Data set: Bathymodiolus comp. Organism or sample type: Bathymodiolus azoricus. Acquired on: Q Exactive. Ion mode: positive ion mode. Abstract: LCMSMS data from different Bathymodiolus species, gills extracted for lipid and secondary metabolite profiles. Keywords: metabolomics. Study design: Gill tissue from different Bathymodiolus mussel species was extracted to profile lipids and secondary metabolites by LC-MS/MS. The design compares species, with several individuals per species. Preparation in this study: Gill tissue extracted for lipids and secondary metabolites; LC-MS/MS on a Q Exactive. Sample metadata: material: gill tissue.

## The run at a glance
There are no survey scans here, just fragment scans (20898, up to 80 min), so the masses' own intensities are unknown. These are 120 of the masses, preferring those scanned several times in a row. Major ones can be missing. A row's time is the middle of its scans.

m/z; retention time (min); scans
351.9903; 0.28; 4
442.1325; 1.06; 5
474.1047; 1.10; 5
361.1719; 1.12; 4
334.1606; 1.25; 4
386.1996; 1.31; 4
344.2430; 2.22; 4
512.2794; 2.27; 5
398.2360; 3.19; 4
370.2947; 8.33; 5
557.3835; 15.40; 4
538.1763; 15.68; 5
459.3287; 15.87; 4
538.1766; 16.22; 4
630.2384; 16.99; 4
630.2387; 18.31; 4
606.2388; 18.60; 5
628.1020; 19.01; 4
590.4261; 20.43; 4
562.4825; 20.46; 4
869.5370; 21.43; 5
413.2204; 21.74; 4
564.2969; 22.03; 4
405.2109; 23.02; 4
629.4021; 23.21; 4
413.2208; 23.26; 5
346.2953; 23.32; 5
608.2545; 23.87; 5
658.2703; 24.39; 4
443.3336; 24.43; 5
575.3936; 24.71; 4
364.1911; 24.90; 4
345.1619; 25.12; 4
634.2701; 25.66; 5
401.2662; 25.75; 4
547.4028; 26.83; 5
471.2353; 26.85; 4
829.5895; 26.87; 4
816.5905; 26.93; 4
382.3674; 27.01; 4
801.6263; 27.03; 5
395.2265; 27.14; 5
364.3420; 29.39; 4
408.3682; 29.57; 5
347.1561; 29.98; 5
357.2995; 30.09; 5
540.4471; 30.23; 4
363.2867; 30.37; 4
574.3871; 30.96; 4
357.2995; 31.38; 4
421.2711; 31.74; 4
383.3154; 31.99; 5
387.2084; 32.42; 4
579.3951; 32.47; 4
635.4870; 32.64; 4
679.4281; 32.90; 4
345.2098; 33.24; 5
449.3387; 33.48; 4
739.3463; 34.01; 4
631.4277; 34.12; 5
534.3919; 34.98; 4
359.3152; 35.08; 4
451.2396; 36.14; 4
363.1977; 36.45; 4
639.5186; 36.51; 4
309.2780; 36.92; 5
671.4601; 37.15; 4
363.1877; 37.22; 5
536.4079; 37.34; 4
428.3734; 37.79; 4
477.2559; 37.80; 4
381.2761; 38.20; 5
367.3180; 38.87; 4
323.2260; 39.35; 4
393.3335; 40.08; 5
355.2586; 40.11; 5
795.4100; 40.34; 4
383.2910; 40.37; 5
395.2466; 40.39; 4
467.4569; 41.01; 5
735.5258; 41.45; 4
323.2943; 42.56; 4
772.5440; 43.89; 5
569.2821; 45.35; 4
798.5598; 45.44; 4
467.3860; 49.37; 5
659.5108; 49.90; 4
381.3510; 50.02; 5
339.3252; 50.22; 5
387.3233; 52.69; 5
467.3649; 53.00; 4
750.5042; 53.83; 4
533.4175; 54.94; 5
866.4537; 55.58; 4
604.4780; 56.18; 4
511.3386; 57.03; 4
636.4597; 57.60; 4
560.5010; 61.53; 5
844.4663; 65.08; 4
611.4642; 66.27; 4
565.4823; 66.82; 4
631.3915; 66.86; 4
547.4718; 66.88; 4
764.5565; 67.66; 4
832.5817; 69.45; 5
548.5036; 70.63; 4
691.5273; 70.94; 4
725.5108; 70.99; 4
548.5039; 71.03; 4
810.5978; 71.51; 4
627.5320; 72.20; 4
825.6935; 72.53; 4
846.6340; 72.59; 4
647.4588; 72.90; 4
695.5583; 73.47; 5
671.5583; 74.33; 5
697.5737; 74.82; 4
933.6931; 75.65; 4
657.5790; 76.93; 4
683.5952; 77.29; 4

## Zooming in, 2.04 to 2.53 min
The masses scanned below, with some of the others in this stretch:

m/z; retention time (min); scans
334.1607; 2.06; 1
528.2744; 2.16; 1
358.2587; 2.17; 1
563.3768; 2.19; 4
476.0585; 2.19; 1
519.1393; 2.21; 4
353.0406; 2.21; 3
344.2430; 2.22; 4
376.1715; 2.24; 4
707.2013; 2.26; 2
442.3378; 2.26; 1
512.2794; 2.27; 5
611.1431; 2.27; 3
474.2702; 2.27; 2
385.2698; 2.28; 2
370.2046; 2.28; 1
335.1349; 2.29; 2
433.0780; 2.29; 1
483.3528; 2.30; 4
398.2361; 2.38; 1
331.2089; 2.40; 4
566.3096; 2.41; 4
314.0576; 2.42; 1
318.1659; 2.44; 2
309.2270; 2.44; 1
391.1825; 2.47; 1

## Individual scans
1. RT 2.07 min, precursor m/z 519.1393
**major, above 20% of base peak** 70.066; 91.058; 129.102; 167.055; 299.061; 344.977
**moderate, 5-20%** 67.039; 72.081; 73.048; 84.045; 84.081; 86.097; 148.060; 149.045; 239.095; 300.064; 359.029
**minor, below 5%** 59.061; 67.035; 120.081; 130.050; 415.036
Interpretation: Reads as siloxane background ion.

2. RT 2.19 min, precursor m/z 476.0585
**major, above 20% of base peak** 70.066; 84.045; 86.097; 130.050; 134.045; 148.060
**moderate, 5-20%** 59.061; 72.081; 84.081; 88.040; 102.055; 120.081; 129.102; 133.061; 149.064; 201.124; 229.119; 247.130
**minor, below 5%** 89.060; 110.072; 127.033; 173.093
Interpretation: Low-mass fragments fit 130.050 C5H8NO3+, 129.102 C6H13N2O+, 120.081 C8H10N+, 102.055 C4H8NO2+, 88.040 C3H6NO2+, 86.097 C5H12N+, 84.081 C5H10N+, 84.045 C4H6NO+, 72.081 C4H10N+, 70.066 C4H8N+, 59.061 C2H7N2+. Commonly read as 86.097 (leucine or isoleucine immonium), 84.045 (glutamate or glutamine fragment), 70.066 (proline immonium), though other structures fit. No confident formula. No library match.

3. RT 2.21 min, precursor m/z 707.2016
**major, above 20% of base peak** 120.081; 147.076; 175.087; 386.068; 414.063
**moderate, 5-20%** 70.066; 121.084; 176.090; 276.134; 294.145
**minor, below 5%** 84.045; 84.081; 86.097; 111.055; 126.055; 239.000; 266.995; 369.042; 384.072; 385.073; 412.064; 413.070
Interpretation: Low-mass fragments fit 147.076 C5H11N2O3+, 120.081 C8H10N+, 70.066 C4H8N+. Commonly read as 120.081 (phenylalanine immonium), though other structures fit. No confident formula. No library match.

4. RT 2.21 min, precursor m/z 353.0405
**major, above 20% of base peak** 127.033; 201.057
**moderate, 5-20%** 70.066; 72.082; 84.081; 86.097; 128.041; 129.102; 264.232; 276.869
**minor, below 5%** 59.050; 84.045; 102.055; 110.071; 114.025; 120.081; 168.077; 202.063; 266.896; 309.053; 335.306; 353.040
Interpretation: Low-mass fragments fit 129.102 C6H13N2O+, 86.097 C5H12N+, 84.081 C5H10N+, 72.082 C4H10N+, 70.066 C4H8N+. Tentative formulas, best first: C12H14N2NaO7S+, score 0.10. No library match.

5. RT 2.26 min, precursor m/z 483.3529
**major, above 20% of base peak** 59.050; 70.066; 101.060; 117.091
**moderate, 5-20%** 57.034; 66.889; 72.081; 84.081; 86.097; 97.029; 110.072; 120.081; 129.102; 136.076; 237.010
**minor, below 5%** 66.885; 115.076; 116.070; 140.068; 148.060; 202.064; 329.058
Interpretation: Low-mass fragments fit 136.076 C8H10NO+, 120.081 C8H10N+, 117.091 C6H13O2+, 110.072 C5H8N3+, 101.060 C5H9O2+, 97.029 C5H5O2+, 86.097 C5H12N+, 84.081 C5H10N+, 72.081 C4H10N+, 70.066 C4H8N+, 59.050 C3H7O+, 57.034 C3H5O+. Commonly read as 70.066 (proline immonium), though other structures fit. No confident formula. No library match.

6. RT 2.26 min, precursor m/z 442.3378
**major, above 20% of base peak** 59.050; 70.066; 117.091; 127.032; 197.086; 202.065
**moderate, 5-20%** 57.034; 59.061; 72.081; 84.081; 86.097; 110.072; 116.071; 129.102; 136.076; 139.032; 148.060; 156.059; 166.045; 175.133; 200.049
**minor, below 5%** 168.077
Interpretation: The ion is C21H48NO8+. Class: Organooxygen compounds.
Annotated peaks: 57.034: C3H5O+; 59.050: C3H7O+; 117.091: C6H13O2+; 175.133: C9H19O3+

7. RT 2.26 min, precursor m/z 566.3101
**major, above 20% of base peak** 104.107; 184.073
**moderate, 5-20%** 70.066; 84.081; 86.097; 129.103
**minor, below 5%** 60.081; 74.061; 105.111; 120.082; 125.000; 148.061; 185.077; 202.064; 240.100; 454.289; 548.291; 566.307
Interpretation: Ion formula probably C26H49NO10P+.
Annotated peaks: 70.066: C4H8N+; 84.081: C5H10N+; 86.097: C5H12N+; 104.107: C5H14NO+; 184.073: C5H15NO4P+; 566.307: C26H49NO10P+ precursor

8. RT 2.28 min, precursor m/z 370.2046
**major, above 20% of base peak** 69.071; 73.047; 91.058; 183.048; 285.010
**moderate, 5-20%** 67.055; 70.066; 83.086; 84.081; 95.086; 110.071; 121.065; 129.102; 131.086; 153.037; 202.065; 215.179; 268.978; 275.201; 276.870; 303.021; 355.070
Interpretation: Low-mass fragments fit 131.086 C10H11+, 121.065 C8H9O+, 110.071 C5H8N3+, 95.086 C7H11+, 84.081 C5H10N+, 83.086 C6H11+, 70.066 C4H8N+, 69.071 C5H9+, 67.055 C5H7+. Commonly read as 70.066 (proline immonium), though other structures fit. No confident formula. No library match.

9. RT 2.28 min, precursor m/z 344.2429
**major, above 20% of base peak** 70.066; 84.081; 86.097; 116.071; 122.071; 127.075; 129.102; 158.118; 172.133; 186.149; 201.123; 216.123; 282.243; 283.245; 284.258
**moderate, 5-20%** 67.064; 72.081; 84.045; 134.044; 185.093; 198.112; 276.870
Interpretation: Likely formula C18H33NO5 ([M+H]+, ion C18H34NO5+).
Structure candidates for C18H33NO5 [M+H]+, most likely first: N-Myristoyl Aspartic acid, CCCCCCCCCCCCCC(=O)NC(CC(=O)O)C(=O)O (0.22); 2-[carboxymethyl(tetradecanoyl)amino]acetic acid, CCCCCCCCCCCCCC(=O)N(CC(=O)O)CC(=O)O (0.06); other (0.72)
Annotated peaks: 70.066: C4H8N+; 72.081: C4H10N+; 84.045: C4H6NO+; 84.081: C5H10N+; 86.097: C5H12N+; 116.071: C5H10NO2+; 127.075: C7H11O2+; 134.044: C4H8NO4+; 158.118: C8H16NO2+; 172.133: C9H18NO2+; 186.149: C10H20NO2+; 198.112: C10H16NO3+; 216.123: C10H18NO4+; 282.243: C17H32NO2+ (CH2O3 lost)

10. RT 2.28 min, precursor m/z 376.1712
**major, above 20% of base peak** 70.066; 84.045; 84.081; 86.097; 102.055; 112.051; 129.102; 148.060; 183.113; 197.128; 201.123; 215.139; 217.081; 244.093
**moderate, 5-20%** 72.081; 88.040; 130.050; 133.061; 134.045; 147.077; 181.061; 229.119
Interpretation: Likely formula C15H25N3O8 ([M+H]+, ion C15H26N3O8+).
Annotated peaks: 70.066: C4H8N+; 72.081: C4H10N+; 84.045: C4H6NO+; 84.081: C5H10N+; 86.097: C5H12N+; 88.040: C3H6NO2+; 102.055: C4H8NO2+; 112.051: C4H6N3O+; 129.102: C6H13N2O+; 130.050: C5H8NO3+; 133.061: C4H9N2O3+; 134.045: C4H8NO4+; 147.077: C5H11N2O3+; 148.060: C5H10NO4+; 181.061: C8H9N2O3+; 183.113: C9H15N2O2+; 197.128: C10H17N2O2+; 201.123: C9H17N2O3+; 215.139: C10H19N2O3+; 229.119: C10H17N2O4+; 244.093: C9H14N3O5+

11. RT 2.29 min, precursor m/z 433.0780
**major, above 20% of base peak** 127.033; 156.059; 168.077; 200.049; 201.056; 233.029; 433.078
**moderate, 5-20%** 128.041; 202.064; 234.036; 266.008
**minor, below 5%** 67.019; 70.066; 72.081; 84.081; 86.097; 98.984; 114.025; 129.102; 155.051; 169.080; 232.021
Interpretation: Likely formula C14H20N6O4S3 ([M+H]+, ion C14H21N6O4S3+).
Structure candidates for C14H20N6O4S3 [M+H]+, most likely first: Cn1cnc(SSSc2ncn(C)c2CC(N)C(=O)O)c1CC(N)C(=O)O (in silico) (0.19); other (0.81)
Annotated peaks: 86.097: C5H12N+; 127.033: C5H7N2S+; 156.059: C6H10N3S+; 168.077: C7H10N3O2+; 200.049: C7H10N3O2S+; 202.064: C7H12N3O2S+; 433.078: C14H21N6O4S3+ precursor

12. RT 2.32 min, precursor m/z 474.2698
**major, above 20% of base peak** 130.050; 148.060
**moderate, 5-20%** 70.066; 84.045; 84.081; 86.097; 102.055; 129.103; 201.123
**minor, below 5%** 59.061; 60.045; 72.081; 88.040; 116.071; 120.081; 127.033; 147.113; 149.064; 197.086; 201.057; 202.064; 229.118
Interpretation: Low-mass fragments fit 130.050 C5H8NO3+, 129.103 C6H13N2O+, 102.055 C4H8NO2+, 86.097 C5H12N+, 84.081 C5H10N+, 84.045 C4H6NO+, 70.066 C4H8N+. No confident formula. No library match.

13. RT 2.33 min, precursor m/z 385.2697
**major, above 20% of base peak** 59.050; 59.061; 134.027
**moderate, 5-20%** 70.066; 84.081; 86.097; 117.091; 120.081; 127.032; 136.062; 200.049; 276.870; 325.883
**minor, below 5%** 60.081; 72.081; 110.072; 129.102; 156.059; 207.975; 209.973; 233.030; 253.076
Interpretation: The ion is C20H37N2O5+. Another ion of the same compound would help confirm this.
Annotated peaks: 59.050: C3H7O+; 59.061: C2H7N2+; 70.066: C4H8N+; 84.081: C5H10N+; 86.097: C5H12N+; 117.091: C6H13O2+; 120.081: C8H10N+; 129.102: C6H13N2O+; 136.062: C4H10NO4+

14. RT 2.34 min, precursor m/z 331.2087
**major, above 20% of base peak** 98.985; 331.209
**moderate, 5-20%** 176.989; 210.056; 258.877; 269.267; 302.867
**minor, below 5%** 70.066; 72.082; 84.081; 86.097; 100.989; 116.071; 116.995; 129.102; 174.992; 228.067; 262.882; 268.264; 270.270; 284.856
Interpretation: Likely formula C15H32O6 ([M+Na]+, ion C15H32NaO6+). Another ion of the same compound would help confirm this.

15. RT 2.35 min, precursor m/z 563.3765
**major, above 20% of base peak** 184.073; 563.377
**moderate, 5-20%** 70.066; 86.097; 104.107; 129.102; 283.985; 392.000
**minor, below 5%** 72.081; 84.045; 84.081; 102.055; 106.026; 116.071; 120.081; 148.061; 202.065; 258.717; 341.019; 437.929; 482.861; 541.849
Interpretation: Low-mass fragments fit 129.102 C6H13N2O+, 120.081 C8H10N+, 116.071 C5H10NO2+, 104.107 C5H14NO+, 102.055 C4H8NO2+, 86.097 C5H12N+, 84.081 C5H10N+, 84.045 C4H6NO+, 72.081 C4H10N+, 70.066 C4H8N+. Commonly read as 104.107 (choline), 70.066 (proline immonium), though other structures fit. No confident formula. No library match.

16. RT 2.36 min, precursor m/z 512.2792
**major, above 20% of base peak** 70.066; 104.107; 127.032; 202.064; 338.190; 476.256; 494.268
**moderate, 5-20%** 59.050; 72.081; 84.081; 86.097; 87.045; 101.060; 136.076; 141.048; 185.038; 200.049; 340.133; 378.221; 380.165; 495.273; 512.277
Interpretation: Tentative formulas, best first: C25H42N3O6S+, score 0.62. Top candidate: [M+H]+ of C25H41N3O6S. Under C25H42N3O6S+: fragments: 494.268 C25H40N3O5S+, 380.165 C18H26N3O4S+, 378.221 C20H32N3O2S+, 340.133 C15H22N3O4S+, 338.190 C17H28N3O2S+, 202.064 C7H12N3O2S+, 141.048 C6H9N2S+, 136.076 C8H10NO+, 127.032 C5H7N2S+, 104.107 C5H14NO+, 101.060 C5H9O2+, 87.045 C4H7O2+, 86.097 C5H12N+, 84.081 C5H10N+, 72.081 C4H10N+, 70.066 C4H8N+, 59.050 C3H7O+. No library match.

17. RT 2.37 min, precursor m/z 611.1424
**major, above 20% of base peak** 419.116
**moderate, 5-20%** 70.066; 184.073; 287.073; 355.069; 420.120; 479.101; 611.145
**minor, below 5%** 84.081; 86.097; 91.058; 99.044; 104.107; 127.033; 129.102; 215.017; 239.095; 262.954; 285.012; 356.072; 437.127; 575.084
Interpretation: Low-mass fragments fit 70.066 C4H8N+. No confident formula. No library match.

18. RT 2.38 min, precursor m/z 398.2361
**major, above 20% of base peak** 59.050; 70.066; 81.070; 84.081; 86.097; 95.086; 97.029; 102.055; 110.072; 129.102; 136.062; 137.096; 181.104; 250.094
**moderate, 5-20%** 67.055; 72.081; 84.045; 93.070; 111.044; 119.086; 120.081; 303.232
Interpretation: Low-mass fragments fit 137.096 C9H13O+, 136.062 C5H6N5+, 129.102 C6H13N2O+, 120.081 C8H10N+, 119.086 C9H11+, 111.044 C6H7O2+, 110.072 C5H8N3+, 102.055 C4H8NO2+, 97.029 C5H5O2+, 95.086 C7H11+, 93.070 C7H9+, 86.097 C5H12N+, 84.081 C5H10N+, 84.045 C4H6NO+, 81.070 C6H9+, 72.081 C4H10N+, 70.066 C4H8N+, 67.055 C5H7+, 59.050 C3H7O+. Commonly read as 136.062 (protonated adenine), 120.081 (phenylalanine immonium), 110.072 (histidine immonium), though other structures fit. No confident formula. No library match.

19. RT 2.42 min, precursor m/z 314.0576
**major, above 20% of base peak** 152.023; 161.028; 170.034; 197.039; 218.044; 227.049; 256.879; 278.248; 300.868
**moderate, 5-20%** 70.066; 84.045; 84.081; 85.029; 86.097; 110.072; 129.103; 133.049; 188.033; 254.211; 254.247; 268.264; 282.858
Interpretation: Low-mass fragments fit 110.072 C5H8N3+, 86.097 C5H12N+, 85.029 C4H5O2+, 84.081 C5H10N+, 84.045 C4H6NO+, 70.066 C4H8N+. No confident formula. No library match.

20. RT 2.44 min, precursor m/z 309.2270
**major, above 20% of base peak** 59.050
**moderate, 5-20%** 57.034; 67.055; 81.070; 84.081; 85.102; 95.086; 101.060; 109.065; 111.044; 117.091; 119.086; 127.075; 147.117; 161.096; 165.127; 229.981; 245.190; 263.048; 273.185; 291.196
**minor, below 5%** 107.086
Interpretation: Likely formula C15H32O6 ([M+H]+, ion C15H33O6+).
Structure candidates for C15H32O6 [M+H]+, most likely first: PPG (5), CC(O)COC(C)COC(C)COC(C)COC(C)CO (0.15); other (0.85)
Annotated peaks: 57.034: C3H5O+; 59.050: C3H7O+; 67.055: C5H7+; 81.070: C6H9+; 85.102: C6H13+; 95.086: C7H11+; 101.060: C5H9O2+; 107.086: C8H11+; 109.065: C7H9O+; 111.044: C6H7O2+; 117.091: C6H13O2+; 119.086: C9H11+; 127.075: C7H11O2+; 147.117: C11H15+; 161.096: C11H13O+; 165.127: C11H17O+

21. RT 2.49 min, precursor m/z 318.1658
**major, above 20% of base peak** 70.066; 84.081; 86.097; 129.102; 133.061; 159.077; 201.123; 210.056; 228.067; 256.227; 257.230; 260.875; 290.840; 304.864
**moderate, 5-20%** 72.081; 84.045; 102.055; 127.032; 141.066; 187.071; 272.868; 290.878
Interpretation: Likely formula C13H23N3O6 ([M+H]+, ion C13H24N3O6+).
Annotated peaks: 70.066: C4H8N+; 72.081: C4H10N+; 84.045: C4H6NO+; 84.081: C5H10N+; 86.097: C5H12N+; 102.055: C4H8NO2+; 129.102: C6H13N2O+; 133.061: C4H9N2O3+; 141.066: C6H9N2O2+; 159.077: C6H11N2O3+; 187.071: C7H11N2O4+; 201.123: C9H17N2O3+

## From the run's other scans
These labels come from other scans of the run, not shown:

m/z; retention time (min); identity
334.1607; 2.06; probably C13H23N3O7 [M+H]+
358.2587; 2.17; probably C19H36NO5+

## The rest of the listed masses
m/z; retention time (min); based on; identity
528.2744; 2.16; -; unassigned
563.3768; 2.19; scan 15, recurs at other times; unassigned (perhaps background, or a peak's tail)
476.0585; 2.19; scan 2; unassigned
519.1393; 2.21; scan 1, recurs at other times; probably a siloxane background ion (perhaps background, or a peak's tail)
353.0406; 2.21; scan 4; unassigned
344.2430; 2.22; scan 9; probably C18H33NO5 [M+H]+
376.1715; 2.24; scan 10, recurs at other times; probably C15H25N3O8 [M+H]+ (perhaps background, or a peak's tail)
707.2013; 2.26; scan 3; unassigned
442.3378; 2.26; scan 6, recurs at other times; C21H48NO8+ (perhaps background, or a peak's tail)
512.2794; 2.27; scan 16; unassigned
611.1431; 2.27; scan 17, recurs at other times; unassigned (perhaps background, or a peak's tail)
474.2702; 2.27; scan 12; unassigned
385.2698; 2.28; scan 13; probably C20H37N2O5+
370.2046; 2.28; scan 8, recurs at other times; unassigned (perhaps background, or a peak's tail)
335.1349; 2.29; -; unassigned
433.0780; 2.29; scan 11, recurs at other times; probably C14H20N6O4S3 [M+H]+ (perhaps background, or a peak's tail)
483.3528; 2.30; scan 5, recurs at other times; unassigned (perhaps background, or a peak's tail)
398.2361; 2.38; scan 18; unassigned
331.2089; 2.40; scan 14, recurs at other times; probably C15H32O6 [M+Na]+ (perhaps background, or a peak's tail)
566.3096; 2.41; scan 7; tentatively C26H49NO10P+
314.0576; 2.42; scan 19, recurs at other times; unassigned (perhaps background, or a peak's tail)
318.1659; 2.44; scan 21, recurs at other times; probably C13H23N3O6 [M+H]+ (perhaps background, or a peak's tail)
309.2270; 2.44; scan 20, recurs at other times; probably C15H32O6 [M+H]+ (perhaps background, or a peak's tail)
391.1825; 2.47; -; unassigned